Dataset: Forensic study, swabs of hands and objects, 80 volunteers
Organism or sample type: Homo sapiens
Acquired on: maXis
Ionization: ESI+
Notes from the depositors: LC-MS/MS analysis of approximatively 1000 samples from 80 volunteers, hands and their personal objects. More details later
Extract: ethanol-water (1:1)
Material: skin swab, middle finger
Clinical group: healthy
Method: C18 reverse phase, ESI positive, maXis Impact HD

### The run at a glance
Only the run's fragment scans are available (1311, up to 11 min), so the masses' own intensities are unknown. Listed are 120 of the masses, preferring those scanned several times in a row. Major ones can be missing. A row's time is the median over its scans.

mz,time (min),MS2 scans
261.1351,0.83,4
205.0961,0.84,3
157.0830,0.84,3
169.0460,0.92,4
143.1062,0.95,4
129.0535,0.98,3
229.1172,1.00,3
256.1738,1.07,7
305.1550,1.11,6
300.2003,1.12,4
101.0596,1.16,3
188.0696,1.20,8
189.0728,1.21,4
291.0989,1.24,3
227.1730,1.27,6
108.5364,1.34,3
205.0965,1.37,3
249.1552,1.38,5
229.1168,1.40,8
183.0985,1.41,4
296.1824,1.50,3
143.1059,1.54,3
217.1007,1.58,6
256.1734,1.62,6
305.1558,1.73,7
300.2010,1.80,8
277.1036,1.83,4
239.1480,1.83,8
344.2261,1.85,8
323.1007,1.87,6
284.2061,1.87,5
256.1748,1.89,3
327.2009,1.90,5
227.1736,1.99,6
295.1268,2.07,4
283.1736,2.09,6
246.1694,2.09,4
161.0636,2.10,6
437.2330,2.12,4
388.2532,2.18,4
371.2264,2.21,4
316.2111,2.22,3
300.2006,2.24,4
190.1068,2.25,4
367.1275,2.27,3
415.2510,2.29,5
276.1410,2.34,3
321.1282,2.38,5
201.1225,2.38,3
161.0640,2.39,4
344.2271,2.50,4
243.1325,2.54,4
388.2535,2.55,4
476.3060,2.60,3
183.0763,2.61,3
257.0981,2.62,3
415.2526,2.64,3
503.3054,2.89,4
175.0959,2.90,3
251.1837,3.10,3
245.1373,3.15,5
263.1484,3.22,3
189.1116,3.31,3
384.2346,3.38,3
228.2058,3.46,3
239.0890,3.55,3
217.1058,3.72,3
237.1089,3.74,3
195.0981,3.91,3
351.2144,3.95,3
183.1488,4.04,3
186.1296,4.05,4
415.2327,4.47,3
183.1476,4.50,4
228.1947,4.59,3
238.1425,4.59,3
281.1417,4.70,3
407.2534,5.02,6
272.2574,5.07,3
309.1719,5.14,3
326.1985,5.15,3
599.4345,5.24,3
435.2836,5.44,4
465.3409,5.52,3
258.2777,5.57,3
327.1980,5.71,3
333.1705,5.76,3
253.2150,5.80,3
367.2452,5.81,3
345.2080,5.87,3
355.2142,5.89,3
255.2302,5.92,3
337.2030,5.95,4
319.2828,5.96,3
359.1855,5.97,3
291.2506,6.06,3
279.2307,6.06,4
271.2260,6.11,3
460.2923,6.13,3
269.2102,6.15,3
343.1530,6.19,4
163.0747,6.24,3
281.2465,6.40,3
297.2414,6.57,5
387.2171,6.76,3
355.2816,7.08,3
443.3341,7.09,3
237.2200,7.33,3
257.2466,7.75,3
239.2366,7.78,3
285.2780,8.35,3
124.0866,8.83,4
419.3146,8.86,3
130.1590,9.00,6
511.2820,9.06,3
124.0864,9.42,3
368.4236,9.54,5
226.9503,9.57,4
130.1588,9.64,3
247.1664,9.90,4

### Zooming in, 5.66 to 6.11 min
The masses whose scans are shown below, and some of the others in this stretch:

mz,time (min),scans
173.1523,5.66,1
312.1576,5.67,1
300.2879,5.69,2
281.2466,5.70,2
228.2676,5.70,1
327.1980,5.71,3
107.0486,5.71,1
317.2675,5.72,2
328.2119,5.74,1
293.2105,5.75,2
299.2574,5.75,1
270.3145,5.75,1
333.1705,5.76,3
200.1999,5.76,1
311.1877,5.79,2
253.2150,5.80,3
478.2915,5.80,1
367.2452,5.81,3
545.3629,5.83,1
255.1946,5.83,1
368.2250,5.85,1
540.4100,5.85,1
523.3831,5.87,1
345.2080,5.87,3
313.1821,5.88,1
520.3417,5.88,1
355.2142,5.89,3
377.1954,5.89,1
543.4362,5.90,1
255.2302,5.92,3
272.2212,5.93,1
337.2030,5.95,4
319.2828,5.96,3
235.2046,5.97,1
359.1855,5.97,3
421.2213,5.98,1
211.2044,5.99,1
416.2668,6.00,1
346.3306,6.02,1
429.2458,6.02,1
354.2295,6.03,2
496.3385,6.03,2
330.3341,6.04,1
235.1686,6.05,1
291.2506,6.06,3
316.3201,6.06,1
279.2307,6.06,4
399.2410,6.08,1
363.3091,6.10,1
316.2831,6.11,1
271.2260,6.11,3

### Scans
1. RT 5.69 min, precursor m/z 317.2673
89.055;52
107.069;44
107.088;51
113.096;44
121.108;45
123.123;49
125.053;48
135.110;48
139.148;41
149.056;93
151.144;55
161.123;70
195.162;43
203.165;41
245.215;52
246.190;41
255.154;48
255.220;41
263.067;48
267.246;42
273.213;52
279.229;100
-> Best ion formula, uncertain: C18H37O4+. Much of the strong signal is not assigned to this ion.

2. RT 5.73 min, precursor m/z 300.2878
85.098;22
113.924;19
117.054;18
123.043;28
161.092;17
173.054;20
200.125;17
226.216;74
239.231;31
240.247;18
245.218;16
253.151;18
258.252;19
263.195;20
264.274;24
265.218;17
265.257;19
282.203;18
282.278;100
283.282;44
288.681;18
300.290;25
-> Composition C18H38NO2+; not identified further. Much of the strong signal is not assigned to this ion.

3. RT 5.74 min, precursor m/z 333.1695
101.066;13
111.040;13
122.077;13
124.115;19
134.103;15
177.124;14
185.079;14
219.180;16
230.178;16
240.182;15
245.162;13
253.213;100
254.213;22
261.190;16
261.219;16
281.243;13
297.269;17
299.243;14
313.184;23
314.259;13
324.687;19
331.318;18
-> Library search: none. Formula: undetermined. Losses from the precursor: SO3 to 253.213.

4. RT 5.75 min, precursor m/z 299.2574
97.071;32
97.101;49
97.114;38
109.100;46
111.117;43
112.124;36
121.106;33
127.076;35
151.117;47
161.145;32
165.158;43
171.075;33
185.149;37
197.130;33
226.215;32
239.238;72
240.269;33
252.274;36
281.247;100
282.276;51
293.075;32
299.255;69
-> Composition C18H35O3+; not identified further. Much of the strong signal is not assigned to this ion.

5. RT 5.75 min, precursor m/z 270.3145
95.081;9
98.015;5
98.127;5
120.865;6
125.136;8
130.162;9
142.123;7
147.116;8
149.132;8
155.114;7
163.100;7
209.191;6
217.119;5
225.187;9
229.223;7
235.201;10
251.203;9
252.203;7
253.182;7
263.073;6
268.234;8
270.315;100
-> Best ion formula, uncertain: C18H40N+.

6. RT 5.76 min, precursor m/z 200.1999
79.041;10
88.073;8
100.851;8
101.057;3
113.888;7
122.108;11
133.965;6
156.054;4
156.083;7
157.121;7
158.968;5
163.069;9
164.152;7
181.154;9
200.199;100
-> Best ion formula, uncertain: C12H26NO+.

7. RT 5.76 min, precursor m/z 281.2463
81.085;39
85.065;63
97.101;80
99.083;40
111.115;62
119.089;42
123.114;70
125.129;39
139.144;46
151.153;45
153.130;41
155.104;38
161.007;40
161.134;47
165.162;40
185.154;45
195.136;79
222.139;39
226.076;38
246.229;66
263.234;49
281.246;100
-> Composition C18H33O2+; not identified further. Much of the strong signal is not assigned to this ion.

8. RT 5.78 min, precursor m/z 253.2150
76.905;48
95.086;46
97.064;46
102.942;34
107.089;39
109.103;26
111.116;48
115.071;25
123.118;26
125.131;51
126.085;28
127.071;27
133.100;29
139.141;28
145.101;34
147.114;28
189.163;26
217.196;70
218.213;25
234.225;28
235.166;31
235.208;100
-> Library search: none. Formula: undetermined. By mass alone: 111.116 C8H15+, 95.086 C7H11+.

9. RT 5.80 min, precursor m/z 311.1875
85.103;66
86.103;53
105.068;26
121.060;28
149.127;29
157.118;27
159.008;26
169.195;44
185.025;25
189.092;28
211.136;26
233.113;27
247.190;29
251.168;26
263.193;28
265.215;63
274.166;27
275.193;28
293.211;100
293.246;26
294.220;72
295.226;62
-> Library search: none. Formula: undetermined. By mass alone: 169.195 C12H25+.

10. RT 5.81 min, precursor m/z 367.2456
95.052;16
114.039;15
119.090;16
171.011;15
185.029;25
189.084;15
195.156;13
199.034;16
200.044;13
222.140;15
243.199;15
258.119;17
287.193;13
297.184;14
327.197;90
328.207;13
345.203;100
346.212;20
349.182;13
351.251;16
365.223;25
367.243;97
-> Best ion formula, uncertain: C19H36NaO5+. Another ion of the same compound would help confirm this. Much of the strong signal is not assigned to this ion.

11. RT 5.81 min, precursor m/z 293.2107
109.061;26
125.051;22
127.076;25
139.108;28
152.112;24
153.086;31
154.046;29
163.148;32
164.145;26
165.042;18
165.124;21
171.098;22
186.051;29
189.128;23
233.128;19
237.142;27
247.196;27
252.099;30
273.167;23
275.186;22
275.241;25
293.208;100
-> Best ion formula, uncertain: C18H29O3+. A better scan would help confirm this. Much of the strong signal is not assigned to this ion.

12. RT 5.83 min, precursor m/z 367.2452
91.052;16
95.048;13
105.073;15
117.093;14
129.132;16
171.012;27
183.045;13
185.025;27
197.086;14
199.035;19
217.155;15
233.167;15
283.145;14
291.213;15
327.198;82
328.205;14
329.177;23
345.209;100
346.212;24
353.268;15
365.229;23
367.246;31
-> Best ion formula, uncertain: C19H36NaO5+. Another ion of the same compound would help confirm this. Much of the strong signal is not assigned to this ion.

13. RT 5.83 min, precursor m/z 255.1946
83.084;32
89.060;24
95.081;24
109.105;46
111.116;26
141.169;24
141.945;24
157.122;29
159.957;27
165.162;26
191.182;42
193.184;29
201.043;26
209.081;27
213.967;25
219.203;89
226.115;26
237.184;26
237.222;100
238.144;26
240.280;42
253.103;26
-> Composition C15H27O3+; not identified further. Much of the strong signal is not assigned to this ion.

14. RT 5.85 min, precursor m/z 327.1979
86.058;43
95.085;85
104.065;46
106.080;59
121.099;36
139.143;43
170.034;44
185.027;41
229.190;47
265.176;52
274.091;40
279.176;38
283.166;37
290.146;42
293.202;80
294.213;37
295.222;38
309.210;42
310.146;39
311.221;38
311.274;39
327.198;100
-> Best ion formula, uncertain: C18H31O3S+. Much of the strong signal is not assigned to this ion.

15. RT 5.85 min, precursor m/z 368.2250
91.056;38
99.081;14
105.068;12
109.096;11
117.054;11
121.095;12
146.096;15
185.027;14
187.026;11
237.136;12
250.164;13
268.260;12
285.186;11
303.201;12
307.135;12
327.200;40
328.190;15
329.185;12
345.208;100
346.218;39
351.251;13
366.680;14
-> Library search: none. Formula: undetermined. By mass alone: 146.096 C10H12N+, 117.054 C5H9O3+, 99.081 C6H11O+.

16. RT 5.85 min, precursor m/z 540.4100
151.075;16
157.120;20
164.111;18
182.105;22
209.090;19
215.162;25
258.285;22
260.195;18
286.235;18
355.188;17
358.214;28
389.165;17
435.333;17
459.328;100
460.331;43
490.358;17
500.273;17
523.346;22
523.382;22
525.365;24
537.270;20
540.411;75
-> Best ion formula, uncertain: C27H58NO9+. Another ion of the same compound would help confirm this. Much of the strong signal is not assigned to this ion.

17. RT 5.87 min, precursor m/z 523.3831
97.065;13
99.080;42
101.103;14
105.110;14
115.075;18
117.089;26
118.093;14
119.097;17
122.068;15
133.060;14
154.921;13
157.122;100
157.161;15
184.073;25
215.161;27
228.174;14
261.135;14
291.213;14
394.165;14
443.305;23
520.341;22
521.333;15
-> Best ion formula, uncertain: C27H55O9+. Much of the strong signal is not assigned to this ion.

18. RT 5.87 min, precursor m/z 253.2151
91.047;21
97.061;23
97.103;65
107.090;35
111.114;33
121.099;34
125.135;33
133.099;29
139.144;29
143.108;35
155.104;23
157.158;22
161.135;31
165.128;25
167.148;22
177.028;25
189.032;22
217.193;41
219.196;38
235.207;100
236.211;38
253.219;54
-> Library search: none. Formula: undetermined. Losses from the precursor: 2 H2O to 217.193.

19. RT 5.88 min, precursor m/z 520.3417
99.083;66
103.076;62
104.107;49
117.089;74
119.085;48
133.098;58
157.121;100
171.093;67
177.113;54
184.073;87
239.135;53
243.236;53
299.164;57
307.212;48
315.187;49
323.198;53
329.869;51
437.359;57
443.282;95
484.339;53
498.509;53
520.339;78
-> Best ion formula, uncertain: C26H51NO7P+. A better scan would help confirm this.

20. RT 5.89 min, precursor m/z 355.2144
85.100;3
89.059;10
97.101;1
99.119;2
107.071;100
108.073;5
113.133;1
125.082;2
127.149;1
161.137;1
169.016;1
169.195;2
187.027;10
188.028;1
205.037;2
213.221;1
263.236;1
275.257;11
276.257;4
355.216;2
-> Likely 2-(2-dodecoxyethoxy)ethyl hydrogen sulfate, CCCCCCCCCCCCOCCOCCOS(=O)(=O)O or a close isomer (C16H34O6S, [M+H]+). Class: Organic sulfuric acids and derivatives.
Peak assignments: 89.059 = C4H9O2+; 107.071 = C4H11O3+; 187.027 = C4H11O6S+; 275.257 = C16H35O3+ loss of SO3; 355.216 = C16H35O6S+ (precursor)

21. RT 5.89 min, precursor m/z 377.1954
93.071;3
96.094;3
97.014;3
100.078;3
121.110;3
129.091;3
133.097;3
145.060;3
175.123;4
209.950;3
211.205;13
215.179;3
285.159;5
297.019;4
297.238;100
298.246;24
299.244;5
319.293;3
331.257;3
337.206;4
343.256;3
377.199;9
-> Appears at about the same time as scan 20, and the two masses fit one molecule, C16H34O6S, as [M+H]+ there and [M+Na]+ here. So this ion is probably C16H34NaO6S+.
Ranked candidates for C16H34O6S [M+Na]+: 0.33 2-(2-dodecoxyethoxy)ethyl hydrogen sulfate, CCCCCCCCCCCCOCCOCCOS(=O)(=O)O; 0.67 other
Peak assignments: 211.205 = C14H27O+; 297.238 = C16H34NaO3+ loss of SO3; 377.199 = C16H34NaO6S+ (precursor)

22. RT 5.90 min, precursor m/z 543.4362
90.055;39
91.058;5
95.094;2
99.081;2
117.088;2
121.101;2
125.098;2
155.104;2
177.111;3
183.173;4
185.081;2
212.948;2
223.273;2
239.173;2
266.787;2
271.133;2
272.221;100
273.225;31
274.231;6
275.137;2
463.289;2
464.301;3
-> Composition C30H59N2O6+; not identified further.
Peak assignments: 90.055 = C3H8NO2+; 183.173 = C12H23O+; 272.221 = C15H30NO3+

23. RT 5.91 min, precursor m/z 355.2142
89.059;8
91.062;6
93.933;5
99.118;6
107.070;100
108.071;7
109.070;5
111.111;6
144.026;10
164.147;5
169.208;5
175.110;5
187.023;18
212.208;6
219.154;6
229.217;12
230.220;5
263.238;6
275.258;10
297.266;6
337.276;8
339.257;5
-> Likely 2-(2-dodecoxyethoxy)ethyl hydrogen sulfate, CCCCCCCCCCCCOCCOCCOS(=O)(=O)O or a close isomer (C16H34O6S, [M+H]+). Class: Organic sulfuric acids and derivatives. A better scan would help confirm this.
Peak assignments: 89.059 = C4H9O2+; 107.070 = C4H11O3+; 175.110 = C12H15O+; 229.217 = C14H29O2+; 275.258 = C16H35O3+ loss of SO3

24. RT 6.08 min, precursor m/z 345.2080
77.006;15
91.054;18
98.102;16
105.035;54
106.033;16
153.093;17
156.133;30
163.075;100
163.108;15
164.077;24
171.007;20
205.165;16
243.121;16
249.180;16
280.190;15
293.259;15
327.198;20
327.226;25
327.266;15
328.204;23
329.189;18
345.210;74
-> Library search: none. Formula: undetermined. Losses from the precursor: H2O to 327.198. By mass alone: 91.054 C7H7+. Possible markers: 91.054 (benzyl or tropylium).

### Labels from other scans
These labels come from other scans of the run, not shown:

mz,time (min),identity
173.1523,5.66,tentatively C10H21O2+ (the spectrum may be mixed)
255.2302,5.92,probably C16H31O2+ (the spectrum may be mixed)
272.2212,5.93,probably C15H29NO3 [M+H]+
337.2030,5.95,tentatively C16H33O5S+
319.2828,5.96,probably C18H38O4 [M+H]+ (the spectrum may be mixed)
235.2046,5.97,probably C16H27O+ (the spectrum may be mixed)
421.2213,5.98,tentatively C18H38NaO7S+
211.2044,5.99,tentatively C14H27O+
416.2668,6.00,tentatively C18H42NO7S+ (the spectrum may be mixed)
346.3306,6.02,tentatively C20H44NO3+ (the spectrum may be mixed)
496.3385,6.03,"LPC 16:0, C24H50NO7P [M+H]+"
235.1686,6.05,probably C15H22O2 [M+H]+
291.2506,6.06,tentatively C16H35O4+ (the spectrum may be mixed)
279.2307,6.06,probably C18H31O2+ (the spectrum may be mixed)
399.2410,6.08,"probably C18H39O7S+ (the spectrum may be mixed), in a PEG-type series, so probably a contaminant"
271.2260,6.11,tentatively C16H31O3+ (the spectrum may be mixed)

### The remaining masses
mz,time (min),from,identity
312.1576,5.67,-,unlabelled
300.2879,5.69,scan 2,probably C18H38NO2+ (the spectrum may be mixed)
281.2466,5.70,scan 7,probably C18H33O2+ (the spectrum may be mixed)
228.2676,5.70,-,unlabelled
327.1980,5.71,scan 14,tentatively C18H31O3S+ (the spectrum may be mixed)
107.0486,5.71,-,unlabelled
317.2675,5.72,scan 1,tentatively C18H37O4+ (the spectrum may be mixed)
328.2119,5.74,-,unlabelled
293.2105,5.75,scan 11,tentatively C18H29O3+ (the spectrum may be mixed)
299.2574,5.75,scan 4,probably C18H35O3+ (the spectrum may be mixed)
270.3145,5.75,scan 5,tentatively C18H40N+
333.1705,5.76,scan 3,unlabelled
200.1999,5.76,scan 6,tentatively C12H26NO+
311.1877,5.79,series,"probably an ethoxylated polymer, in a series with steps of C2H4O"
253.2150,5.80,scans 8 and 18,unlabelled
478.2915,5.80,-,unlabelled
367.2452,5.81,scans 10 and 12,tentatively C19H36NaO5+ (the spectrum may be mixed)
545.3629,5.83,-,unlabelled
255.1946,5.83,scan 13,probably C15H27O3+ (the spectrum may be mixed)
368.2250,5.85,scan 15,unlabelled
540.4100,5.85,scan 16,tentatively C27H58NO9+ (the spectrum may be mixed)
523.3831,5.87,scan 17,tentatively C27H55O9+ (the spectrum may be mixed)
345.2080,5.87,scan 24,unlabelled
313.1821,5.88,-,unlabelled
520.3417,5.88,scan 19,tentatively C26H51NO7P+
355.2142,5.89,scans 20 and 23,"likely 2-(2-dodecoxyethoxy)ethyl hydrogen sulfate or an isomer, C16H34O6S [M+H]+, usually a lab contaminant"
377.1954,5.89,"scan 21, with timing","probably [M+Na]+ of the molecule that gives 355.2142 (likely 2-(2-dodecoxyethoxy)ethyl hydrogen sulfate or an isomer), usually a lab contaminant"
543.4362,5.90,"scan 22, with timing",probably [2M+H]+ of the molecule that gives 272.2212 (C15H29NO3)
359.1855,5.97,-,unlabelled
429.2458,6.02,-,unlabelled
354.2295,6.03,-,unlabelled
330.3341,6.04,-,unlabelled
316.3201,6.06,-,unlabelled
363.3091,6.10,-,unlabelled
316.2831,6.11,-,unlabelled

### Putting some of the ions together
- At 5.89 min, 2 masses probably come from one molecule, likely 2-(2-dodecoxyethoxy)ethyl hydrogen sulfate or an isomer (C16H34O6S), usually a lab contaminant: 355.2142 [M+H]+ and 377.1954 [M+Na]+.
- At 5.93 min, 2 masses probably come from one molecule, C15H29NO3: 272.2212 [M+H]+ and 543.4362 [2M+H]+.